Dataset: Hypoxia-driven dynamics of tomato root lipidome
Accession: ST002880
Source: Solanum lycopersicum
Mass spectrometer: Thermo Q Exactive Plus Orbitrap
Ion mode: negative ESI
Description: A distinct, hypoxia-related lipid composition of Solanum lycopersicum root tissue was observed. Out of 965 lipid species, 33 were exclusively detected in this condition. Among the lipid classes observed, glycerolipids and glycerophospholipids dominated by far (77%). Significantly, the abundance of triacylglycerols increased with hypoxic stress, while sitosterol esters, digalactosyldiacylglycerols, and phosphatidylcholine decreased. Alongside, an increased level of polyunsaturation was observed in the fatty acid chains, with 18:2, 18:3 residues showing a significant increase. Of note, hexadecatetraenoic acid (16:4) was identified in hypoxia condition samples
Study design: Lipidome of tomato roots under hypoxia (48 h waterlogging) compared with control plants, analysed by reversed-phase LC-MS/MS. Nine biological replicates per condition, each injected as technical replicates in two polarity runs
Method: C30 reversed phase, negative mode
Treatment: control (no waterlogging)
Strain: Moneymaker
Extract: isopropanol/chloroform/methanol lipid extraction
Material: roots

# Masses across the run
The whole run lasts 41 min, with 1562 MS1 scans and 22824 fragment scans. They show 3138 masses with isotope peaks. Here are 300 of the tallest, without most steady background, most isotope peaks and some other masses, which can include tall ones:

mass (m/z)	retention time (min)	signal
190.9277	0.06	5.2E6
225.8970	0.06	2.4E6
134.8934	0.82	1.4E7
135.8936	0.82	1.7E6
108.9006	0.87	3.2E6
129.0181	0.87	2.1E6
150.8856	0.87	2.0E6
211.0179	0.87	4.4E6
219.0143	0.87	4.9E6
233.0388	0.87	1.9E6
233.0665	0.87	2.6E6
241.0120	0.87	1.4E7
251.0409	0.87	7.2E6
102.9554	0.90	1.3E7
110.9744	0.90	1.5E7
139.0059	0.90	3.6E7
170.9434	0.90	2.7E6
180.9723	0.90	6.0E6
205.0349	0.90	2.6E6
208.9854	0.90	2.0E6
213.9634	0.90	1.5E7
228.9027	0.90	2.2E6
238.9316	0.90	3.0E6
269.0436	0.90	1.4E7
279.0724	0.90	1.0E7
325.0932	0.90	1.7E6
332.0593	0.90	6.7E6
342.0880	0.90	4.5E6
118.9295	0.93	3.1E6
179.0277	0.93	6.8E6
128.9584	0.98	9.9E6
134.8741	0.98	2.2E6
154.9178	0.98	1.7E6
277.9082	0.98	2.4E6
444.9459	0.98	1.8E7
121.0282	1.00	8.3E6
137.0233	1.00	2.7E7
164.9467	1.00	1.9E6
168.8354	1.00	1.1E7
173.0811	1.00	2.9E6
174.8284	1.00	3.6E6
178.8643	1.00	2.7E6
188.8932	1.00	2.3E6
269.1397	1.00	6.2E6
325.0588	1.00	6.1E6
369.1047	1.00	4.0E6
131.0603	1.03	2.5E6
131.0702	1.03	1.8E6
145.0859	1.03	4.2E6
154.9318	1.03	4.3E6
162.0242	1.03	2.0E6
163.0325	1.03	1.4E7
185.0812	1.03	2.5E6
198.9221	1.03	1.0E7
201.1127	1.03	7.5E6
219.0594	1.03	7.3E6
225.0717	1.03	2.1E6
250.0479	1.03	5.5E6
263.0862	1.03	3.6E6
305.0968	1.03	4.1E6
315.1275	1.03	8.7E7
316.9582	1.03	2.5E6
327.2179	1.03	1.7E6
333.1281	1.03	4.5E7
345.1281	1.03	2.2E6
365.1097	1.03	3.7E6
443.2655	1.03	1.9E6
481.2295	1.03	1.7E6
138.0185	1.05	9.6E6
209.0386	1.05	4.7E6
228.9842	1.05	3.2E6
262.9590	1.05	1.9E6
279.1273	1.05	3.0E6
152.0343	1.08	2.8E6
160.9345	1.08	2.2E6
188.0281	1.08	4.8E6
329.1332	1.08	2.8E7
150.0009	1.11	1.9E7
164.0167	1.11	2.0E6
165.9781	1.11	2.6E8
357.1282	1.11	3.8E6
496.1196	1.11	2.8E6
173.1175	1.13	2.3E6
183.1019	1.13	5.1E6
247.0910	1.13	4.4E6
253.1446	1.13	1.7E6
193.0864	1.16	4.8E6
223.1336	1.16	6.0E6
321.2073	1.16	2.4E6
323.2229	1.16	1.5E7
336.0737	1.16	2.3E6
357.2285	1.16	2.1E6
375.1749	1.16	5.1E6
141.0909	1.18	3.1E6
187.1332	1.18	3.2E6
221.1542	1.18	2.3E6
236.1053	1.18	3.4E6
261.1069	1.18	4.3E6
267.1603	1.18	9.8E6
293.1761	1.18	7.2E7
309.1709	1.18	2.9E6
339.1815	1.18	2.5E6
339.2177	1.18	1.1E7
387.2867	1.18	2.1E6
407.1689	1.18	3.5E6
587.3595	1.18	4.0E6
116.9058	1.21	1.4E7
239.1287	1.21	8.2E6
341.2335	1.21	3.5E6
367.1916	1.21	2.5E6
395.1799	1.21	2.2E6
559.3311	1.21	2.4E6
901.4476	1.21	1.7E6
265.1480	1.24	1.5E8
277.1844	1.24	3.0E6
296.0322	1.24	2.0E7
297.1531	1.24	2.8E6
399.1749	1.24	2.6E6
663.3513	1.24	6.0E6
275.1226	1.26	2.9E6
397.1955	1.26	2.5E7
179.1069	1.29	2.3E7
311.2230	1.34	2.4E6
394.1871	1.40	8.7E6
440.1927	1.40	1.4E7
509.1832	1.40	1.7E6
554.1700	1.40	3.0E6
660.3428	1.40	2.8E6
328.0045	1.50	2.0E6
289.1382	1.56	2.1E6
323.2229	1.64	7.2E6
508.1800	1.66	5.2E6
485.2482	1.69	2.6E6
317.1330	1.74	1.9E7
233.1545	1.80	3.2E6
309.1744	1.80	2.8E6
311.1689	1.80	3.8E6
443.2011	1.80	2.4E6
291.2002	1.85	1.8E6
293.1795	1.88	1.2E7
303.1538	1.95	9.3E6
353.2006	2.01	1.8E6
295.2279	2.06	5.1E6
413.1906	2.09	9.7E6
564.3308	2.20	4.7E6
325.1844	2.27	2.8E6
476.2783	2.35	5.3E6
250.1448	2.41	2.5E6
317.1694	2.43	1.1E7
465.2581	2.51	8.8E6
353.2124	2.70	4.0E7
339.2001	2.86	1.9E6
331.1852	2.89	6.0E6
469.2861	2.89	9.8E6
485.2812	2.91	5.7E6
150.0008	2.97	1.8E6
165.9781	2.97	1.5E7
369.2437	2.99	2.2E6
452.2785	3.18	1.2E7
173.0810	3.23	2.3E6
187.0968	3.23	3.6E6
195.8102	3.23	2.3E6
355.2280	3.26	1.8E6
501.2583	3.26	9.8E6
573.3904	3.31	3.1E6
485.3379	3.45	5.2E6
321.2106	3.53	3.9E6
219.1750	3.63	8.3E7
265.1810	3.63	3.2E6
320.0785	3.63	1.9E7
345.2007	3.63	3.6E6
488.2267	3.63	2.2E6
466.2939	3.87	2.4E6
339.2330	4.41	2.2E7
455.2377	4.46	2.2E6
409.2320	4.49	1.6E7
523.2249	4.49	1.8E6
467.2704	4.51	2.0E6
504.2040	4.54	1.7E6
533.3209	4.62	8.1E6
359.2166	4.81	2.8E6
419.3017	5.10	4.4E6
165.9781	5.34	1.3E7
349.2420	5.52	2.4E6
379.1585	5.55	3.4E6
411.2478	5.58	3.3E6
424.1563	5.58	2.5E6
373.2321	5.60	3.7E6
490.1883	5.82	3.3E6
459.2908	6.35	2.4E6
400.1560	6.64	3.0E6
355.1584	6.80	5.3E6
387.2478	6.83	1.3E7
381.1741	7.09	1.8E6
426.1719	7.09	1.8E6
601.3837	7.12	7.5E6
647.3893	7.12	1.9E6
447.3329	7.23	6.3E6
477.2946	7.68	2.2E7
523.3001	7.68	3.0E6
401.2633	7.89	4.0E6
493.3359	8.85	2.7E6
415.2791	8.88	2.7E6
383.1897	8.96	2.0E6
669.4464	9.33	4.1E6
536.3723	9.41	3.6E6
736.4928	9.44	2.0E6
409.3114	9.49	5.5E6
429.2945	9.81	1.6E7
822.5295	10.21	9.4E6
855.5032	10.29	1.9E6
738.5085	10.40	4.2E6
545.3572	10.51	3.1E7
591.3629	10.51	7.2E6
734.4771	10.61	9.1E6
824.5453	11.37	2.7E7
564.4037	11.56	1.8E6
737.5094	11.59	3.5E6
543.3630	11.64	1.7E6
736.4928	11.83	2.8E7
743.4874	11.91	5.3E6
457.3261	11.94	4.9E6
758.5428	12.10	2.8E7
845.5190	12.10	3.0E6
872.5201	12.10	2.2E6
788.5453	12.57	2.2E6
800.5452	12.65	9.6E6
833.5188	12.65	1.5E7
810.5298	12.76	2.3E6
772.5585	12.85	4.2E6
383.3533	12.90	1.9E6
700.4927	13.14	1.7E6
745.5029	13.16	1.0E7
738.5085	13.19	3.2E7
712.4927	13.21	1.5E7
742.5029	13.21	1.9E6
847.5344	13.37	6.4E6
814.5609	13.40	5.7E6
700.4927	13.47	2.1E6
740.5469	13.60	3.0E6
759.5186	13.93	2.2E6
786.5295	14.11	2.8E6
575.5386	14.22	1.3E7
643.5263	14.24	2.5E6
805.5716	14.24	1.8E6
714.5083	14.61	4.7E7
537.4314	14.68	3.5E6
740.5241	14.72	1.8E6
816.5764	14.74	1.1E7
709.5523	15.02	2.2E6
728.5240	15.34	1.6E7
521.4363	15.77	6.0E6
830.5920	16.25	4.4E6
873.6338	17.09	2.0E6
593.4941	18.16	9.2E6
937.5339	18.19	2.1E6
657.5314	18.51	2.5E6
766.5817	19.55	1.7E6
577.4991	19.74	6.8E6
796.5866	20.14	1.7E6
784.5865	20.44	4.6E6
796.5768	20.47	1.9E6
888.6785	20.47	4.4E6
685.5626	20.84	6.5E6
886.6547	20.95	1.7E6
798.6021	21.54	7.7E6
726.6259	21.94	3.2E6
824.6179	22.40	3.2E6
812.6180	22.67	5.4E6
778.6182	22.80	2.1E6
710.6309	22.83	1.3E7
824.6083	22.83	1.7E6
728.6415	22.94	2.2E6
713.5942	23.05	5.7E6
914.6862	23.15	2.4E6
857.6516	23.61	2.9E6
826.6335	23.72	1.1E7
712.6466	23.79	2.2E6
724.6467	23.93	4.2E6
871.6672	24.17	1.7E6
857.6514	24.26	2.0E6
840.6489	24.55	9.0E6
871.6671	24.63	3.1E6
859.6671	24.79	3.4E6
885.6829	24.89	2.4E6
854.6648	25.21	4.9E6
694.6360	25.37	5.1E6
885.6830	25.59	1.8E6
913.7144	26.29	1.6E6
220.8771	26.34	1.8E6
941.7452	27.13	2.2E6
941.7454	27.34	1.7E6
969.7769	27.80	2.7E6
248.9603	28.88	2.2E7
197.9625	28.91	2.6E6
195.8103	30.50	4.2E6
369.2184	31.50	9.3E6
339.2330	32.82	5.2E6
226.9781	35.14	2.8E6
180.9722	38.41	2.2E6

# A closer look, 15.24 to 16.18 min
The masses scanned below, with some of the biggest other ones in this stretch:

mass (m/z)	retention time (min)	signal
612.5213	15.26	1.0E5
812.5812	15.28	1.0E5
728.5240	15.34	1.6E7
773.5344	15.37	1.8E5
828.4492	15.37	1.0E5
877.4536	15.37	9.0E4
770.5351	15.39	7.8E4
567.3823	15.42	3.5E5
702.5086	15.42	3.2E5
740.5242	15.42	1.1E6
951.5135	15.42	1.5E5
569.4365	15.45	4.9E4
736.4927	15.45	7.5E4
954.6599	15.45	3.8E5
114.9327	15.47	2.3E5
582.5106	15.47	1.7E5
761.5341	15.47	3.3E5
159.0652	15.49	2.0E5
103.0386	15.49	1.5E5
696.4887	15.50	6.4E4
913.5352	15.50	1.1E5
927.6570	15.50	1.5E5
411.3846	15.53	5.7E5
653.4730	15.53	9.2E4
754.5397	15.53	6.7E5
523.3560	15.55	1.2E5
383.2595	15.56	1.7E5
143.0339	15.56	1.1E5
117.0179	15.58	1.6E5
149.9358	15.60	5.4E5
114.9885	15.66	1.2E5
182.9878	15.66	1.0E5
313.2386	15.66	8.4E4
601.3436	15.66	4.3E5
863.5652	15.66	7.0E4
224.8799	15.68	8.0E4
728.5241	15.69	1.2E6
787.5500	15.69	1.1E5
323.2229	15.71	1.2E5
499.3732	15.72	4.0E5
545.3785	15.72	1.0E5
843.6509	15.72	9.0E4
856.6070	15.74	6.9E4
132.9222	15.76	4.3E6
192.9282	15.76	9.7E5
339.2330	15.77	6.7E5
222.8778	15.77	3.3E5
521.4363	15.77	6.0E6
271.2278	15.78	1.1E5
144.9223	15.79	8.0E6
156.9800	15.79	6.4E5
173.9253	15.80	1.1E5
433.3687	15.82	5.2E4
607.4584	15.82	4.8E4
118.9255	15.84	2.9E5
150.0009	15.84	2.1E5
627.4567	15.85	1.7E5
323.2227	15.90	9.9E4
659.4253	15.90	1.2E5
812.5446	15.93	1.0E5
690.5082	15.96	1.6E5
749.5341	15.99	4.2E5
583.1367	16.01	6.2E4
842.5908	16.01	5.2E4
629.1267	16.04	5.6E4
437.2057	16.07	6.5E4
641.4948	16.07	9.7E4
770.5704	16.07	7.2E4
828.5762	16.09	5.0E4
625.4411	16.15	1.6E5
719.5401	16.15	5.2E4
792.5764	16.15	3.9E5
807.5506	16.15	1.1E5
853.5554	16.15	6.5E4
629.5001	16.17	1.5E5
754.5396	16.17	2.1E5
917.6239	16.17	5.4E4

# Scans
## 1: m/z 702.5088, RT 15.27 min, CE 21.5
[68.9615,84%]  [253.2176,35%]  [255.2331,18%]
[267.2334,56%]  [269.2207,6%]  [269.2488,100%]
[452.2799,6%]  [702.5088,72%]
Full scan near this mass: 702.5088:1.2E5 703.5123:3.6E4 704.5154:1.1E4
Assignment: Lipid: PE 33:1 (C38H74NO8P, [M-H]-).
Peak formulas, by exact mass: 253.2176 C16H29O2-; 255.2331 C16H31O2-; 267.2334 C17H31O2-; 269.2488 C17H33O2-; 702.5088 C38H73NO8P- (precursor)

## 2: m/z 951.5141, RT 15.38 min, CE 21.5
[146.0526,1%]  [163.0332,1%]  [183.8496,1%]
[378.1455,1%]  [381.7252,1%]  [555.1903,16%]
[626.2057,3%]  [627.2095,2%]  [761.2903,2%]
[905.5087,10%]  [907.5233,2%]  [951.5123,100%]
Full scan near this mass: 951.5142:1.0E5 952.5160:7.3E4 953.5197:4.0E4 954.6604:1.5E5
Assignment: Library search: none. Formula: undetermined. Losses from the precursor: CO2 to 907.5233, CH2O2 to 905.5087.

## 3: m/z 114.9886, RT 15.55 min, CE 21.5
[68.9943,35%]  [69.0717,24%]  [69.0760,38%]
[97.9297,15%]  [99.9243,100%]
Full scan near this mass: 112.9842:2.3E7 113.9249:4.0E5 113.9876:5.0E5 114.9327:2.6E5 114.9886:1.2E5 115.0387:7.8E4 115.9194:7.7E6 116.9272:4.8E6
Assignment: Likely inorganic or metal-containing ion. This scan alone may not settle the call. (p = 0.78) The spectrum may be mixed.

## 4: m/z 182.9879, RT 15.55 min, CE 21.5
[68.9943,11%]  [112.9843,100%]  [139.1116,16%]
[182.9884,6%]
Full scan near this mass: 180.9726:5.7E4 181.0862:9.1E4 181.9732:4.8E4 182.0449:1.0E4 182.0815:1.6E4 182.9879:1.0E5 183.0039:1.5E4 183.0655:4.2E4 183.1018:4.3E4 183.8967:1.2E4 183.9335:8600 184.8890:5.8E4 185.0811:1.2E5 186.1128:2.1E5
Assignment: Likely inorganic or metal-containing ion. This scan alone may not settle the call. (p = 0.78)

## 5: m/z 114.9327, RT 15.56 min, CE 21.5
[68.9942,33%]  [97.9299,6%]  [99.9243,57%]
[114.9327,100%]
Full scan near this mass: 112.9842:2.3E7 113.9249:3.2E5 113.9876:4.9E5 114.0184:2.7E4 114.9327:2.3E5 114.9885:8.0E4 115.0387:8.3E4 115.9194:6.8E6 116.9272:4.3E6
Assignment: Likely inorganic or metal-containing ion. This scan alone may not settle the call. (p = 0.78)

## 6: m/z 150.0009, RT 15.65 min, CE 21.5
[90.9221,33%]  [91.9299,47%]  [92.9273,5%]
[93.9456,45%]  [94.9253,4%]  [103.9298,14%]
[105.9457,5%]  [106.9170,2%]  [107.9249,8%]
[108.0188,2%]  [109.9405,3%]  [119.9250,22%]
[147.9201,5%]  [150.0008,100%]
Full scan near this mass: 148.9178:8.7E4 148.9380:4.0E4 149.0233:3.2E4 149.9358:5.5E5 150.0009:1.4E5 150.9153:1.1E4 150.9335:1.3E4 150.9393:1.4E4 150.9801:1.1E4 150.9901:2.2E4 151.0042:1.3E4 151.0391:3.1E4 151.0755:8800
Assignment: Likely inorganic or metal-containing ion. (p = 0.80) The spectrum may be mixed.

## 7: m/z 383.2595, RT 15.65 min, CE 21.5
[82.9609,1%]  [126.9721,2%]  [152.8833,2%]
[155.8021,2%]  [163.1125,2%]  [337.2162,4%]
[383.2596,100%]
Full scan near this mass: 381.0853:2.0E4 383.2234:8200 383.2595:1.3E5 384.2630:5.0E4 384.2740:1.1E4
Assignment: Ion formula probably C25H35O3-.

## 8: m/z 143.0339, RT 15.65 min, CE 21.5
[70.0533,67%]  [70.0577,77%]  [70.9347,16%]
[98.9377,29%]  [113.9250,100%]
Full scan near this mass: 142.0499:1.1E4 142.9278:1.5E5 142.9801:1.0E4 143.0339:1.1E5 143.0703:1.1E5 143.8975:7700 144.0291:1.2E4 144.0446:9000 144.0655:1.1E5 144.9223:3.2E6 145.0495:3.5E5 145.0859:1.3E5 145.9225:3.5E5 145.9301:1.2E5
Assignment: Likely inorganic or metal-containing ion. This scan alone may not settle the call. (p = 0.78) The spectrum may be mixed.

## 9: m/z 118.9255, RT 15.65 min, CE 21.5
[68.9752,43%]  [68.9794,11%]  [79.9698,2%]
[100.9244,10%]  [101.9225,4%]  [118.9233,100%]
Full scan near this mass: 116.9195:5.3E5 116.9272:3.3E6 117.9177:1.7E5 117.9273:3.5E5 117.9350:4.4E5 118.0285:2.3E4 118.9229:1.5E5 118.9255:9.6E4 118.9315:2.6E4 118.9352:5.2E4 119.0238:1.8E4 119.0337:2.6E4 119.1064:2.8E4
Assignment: Likely inorganic or metal-containing ion. (p = 0.65) The spectrum may be mixed.

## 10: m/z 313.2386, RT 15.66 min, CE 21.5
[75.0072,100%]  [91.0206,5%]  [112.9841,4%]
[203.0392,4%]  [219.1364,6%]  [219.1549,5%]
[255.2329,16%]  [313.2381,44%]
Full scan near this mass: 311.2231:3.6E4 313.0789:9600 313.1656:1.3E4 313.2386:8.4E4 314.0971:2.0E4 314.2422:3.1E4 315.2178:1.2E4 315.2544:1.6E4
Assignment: C18H33O4-; most likely C18H34O4 as [M-H]-. No structure assigned. Much of the strong signal is not assigned to this ion.

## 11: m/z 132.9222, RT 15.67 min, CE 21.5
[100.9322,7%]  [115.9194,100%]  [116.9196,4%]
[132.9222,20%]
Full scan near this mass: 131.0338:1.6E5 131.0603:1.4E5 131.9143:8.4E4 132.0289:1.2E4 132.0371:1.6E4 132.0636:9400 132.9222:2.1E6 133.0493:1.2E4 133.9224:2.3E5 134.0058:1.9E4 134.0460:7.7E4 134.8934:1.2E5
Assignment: Likely inorganic or metal-containing ion. (p = 0.80)

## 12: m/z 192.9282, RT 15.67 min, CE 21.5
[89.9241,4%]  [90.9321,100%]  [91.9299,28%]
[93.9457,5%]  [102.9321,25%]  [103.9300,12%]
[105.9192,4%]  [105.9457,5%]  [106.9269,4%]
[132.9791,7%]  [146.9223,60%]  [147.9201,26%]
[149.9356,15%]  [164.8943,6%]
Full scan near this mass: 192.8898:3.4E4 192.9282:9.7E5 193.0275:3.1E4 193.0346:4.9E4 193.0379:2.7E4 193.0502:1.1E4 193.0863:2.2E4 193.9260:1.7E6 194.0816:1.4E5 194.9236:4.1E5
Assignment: Likely inorganic or metal-containing ion. (p = 0.80)

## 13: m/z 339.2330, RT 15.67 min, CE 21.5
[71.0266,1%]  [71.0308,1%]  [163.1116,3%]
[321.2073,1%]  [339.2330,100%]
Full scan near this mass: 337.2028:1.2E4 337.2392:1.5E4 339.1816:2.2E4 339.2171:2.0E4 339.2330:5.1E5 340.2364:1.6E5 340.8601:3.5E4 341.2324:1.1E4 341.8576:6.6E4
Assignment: The ion is C23H31O2-. This scan alone may not settle the call.

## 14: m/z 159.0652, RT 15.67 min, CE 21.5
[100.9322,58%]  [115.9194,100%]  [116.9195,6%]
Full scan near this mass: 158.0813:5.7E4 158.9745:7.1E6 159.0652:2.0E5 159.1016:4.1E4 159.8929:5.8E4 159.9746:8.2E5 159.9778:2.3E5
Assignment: Likely inorganic or metal-containing ion. (p = 0.80) The spectrum may be mixed.

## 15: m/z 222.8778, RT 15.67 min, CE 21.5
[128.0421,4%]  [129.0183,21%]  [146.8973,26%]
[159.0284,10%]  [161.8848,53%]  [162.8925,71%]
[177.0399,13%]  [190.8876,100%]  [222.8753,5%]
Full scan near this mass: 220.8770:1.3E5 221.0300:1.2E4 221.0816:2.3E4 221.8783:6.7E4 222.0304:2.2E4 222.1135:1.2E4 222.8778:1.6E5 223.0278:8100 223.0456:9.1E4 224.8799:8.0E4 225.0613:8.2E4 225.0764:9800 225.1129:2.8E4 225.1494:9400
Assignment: Likely inorganic or metal-containing ion. (p = 0.80)

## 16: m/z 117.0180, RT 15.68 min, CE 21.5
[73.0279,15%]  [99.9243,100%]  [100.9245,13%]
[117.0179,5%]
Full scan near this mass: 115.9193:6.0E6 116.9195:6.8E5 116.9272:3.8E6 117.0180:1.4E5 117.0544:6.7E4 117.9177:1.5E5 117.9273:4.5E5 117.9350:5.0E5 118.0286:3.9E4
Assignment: Likely inorganic or metal-containing ion. (p = 0.80) The spectrum may be mixed.

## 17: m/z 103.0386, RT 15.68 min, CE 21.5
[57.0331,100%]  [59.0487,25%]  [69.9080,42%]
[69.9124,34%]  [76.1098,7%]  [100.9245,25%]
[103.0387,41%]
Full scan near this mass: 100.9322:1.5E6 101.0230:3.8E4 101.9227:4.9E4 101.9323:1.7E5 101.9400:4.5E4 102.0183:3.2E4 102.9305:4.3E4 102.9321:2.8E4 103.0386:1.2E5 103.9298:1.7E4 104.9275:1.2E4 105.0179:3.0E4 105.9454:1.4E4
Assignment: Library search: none. Formula: undetermined. Losses from the precursor: CO2 to 59.0487, CH2O2 to 57.0331.

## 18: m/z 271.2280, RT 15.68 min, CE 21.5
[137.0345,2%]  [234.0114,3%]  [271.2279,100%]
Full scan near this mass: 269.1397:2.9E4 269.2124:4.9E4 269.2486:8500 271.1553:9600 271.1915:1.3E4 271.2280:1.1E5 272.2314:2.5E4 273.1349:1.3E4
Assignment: Ion formula probably C16H31O3-. This scan alone may not settle the call.

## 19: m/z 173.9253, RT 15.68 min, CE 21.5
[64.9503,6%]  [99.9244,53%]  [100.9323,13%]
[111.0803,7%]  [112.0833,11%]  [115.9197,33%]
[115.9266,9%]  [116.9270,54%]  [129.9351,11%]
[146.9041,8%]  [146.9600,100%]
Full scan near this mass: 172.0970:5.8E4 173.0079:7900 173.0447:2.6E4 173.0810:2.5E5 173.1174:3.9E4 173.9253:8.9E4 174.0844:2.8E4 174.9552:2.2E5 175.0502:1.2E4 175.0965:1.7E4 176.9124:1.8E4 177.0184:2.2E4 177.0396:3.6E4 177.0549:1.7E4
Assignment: Likely inorganic or metal-containing ion. (p = 0.80)

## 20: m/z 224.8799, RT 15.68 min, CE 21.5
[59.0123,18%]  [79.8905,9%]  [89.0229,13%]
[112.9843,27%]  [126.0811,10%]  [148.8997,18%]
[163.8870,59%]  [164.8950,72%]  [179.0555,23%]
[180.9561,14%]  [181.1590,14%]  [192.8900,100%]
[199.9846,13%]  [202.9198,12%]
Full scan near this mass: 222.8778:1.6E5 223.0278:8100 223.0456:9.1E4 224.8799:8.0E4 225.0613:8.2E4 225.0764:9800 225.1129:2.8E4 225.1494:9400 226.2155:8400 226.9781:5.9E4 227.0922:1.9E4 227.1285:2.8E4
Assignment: Likely inorganic or metal-containing ion. (p = 0.80) The spectrum may be mixed.

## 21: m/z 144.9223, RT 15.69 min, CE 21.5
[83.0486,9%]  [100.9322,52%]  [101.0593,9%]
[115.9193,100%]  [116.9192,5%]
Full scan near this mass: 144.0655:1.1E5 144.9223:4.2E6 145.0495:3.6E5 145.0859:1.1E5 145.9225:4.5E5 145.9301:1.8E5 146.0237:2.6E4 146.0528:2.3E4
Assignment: Likely inorganic or metal-containing ion. (p = 0.80)

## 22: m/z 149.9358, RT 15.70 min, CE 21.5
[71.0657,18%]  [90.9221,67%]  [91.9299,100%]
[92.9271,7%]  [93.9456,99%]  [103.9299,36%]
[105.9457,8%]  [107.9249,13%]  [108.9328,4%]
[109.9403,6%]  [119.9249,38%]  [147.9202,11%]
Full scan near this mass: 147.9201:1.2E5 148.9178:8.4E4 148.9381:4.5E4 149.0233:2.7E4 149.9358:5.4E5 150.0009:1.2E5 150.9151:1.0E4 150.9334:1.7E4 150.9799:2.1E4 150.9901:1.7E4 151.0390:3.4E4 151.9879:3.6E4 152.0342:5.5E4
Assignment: Likely inorganic or metal-containing ion. (p = 0.80)

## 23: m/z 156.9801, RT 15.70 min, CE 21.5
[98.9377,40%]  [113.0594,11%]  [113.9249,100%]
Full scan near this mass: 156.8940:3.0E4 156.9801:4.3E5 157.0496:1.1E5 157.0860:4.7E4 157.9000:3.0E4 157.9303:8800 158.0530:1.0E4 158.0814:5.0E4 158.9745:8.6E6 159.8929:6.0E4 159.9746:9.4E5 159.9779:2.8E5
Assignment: Likely inorganic or metal-containing ion. (p = 0.80)

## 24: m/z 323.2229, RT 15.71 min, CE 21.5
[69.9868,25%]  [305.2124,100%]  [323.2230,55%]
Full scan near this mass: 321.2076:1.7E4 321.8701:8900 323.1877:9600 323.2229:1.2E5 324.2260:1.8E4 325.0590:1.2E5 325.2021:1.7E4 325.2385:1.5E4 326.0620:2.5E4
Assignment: Ion formula probably C19H31O4-. (p = 0.87).
Peak formulas, by exact mass: 305.2124 C19H29O3- (loss of H2O); 323.2230 C19H31O4- (precursor)

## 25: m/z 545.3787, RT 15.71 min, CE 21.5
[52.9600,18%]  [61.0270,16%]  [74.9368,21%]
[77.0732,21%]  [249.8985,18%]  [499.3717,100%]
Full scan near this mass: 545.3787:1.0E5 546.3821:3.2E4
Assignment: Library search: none. Ranked ion formulas (unconfirmed): C32H53N2O3S- 0.13. Losses from the precursor: CH2O2 to 499.3717.

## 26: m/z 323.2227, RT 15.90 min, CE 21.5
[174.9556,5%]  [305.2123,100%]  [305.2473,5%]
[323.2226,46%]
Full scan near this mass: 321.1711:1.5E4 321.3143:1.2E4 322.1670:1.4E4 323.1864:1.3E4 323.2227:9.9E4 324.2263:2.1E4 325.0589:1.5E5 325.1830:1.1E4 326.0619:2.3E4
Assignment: C19H31O4-; most likely C19H32O4 as [M-H]-. No structure assigned. This scan alone may not settle the call. (p = 0.81).
Peak formulas, by exact mass: 305.2123 C19H29O3- (loss of H2O); 323.2226 C19H31O4- (precursor)

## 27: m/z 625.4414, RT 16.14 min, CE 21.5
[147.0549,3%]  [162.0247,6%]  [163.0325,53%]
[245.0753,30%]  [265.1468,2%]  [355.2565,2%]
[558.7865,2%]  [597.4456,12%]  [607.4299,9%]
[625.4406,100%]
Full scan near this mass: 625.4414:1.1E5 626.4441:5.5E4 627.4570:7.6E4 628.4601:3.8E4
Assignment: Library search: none. Formula: undetermined. Losses from the precursor: H2O to 607.4299, CO to 597.4456.

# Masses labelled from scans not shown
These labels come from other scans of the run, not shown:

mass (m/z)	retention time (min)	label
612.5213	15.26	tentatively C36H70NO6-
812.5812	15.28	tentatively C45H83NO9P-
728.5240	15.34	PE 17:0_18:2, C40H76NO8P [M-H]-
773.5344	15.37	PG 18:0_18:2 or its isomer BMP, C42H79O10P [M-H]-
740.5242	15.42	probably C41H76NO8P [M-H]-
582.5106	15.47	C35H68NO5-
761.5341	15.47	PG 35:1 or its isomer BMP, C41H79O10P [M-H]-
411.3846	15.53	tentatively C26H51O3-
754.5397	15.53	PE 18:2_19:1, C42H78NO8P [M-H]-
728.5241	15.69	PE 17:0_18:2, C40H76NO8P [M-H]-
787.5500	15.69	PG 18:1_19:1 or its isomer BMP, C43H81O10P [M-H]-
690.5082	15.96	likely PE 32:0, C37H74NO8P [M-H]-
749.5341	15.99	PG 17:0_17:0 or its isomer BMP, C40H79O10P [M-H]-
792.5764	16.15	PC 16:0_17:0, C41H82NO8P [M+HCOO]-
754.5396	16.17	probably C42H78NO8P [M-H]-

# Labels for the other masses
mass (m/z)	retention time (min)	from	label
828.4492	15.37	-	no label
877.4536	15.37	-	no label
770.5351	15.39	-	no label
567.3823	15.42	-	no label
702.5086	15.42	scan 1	PE 33:1, C38H74NO8P [M-H]-
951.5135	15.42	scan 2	no label
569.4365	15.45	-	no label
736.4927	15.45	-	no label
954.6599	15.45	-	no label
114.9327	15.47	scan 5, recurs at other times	probably an inorganic or metal-containing ion (perhaps background, or a peak's tail)
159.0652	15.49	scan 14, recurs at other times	probably an inorganic or metal-containing ion (perhaps background, or a peak's tail)
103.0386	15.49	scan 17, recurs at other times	no label (perhaps background, or a peak's tail)
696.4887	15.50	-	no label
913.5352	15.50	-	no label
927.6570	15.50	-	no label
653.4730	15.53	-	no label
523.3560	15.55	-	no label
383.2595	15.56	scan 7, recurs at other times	tentatively C25H35O3- (perhaps background, or a peak's tail)
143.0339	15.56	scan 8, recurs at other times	probably an inorganic or metal-containing ion (perhaps background, or a peak's tail)
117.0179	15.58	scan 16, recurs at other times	probably an inorganic or metal-containing ion (perhaps background, or a peak's tail)
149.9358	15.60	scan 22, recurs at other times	probably an inorganic or metal-containing ion (perhaps background, or a peak's tail)
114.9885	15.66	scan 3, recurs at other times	probably an inorganic or metal-containing ion (perhaps background, or a peak's tail)
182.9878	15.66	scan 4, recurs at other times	probably an inorganic or metal-containing ion (perhaps background, or a peak's tail)
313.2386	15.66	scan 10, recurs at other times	probably C18H34O4 [M-H]- (the spectrum may be mixed) (perhaps background, or a peak's tail)
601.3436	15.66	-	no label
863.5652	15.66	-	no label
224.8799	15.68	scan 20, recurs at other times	probably an inorganic or metal-containing ion (perhaps background, or a peak's tail)
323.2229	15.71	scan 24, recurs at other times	tentatively C19H31O4- (perhaps background, or a peak's tail)
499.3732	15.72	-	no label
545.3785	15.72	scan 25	no label
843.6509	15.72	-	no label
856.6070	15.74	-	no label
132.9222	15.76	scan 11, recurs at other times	probably an inorganic or metal-containing ion (perhaps background, or a peak's tail)
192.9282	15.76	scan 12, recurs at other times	probably an inorganic or metal-containing ion (perhaps background, or a peak's tail)
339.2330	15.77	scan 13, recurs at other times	probably C23H31O2- (perhaps background, or a peak's tail)
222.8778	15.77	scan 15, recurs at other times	probably an inorganic or metal-containing ion (perhaps background, or a peak's tail)
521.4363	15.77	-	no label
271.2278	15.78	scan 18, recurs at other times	tentatively C16H31O3- (perhaps background, or a peak's tail)
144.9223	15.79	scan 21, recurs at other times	probably an inorganic or metal-containing ion (perhaps background, or a peak's tail)
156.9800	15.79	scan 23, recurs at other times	probably an inorganic or metal-containing ion (perhaps background, or a peak's tail)
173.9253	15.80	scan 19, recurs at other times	probably an inorganic or metal-containing ion (perhaps background, or a peak's tail)
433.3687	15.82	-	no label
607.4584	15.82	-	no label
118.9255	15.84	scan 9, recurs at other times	probably an inorganic or metal-containing ion (perhaps background, or a peak's tail)
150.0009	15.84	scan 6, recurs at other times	probably an inorganic or metal-containing ion (perhaps background, or a peak's tail)
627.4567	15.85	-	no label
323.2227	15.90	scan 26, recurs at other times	probably C19H32O4 [M-H]- (perhaps background, or a peak's tail)
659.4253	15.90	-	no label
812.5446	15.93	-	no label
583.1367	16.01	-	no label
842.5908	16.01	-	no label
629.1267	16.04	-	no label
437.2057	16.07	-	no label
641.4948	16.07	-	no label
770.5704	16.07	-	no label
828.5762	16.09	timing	probably [M-H+CH3COONa]- of the molecule that gives 792.5764 (PC 16:0_17:0)
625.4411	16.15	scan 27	no label
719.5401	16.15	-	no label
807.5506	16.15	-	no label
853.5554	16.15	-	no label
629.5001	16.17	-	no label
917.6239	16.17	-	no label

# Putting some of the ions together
- At 16.15 min, 2 masses probably come from one molecule, PC 16:0_17:0 (C41H82NO8P): 792.5764 [M+HCOO]- and 828.5762 [M-H+CH3COONa]-.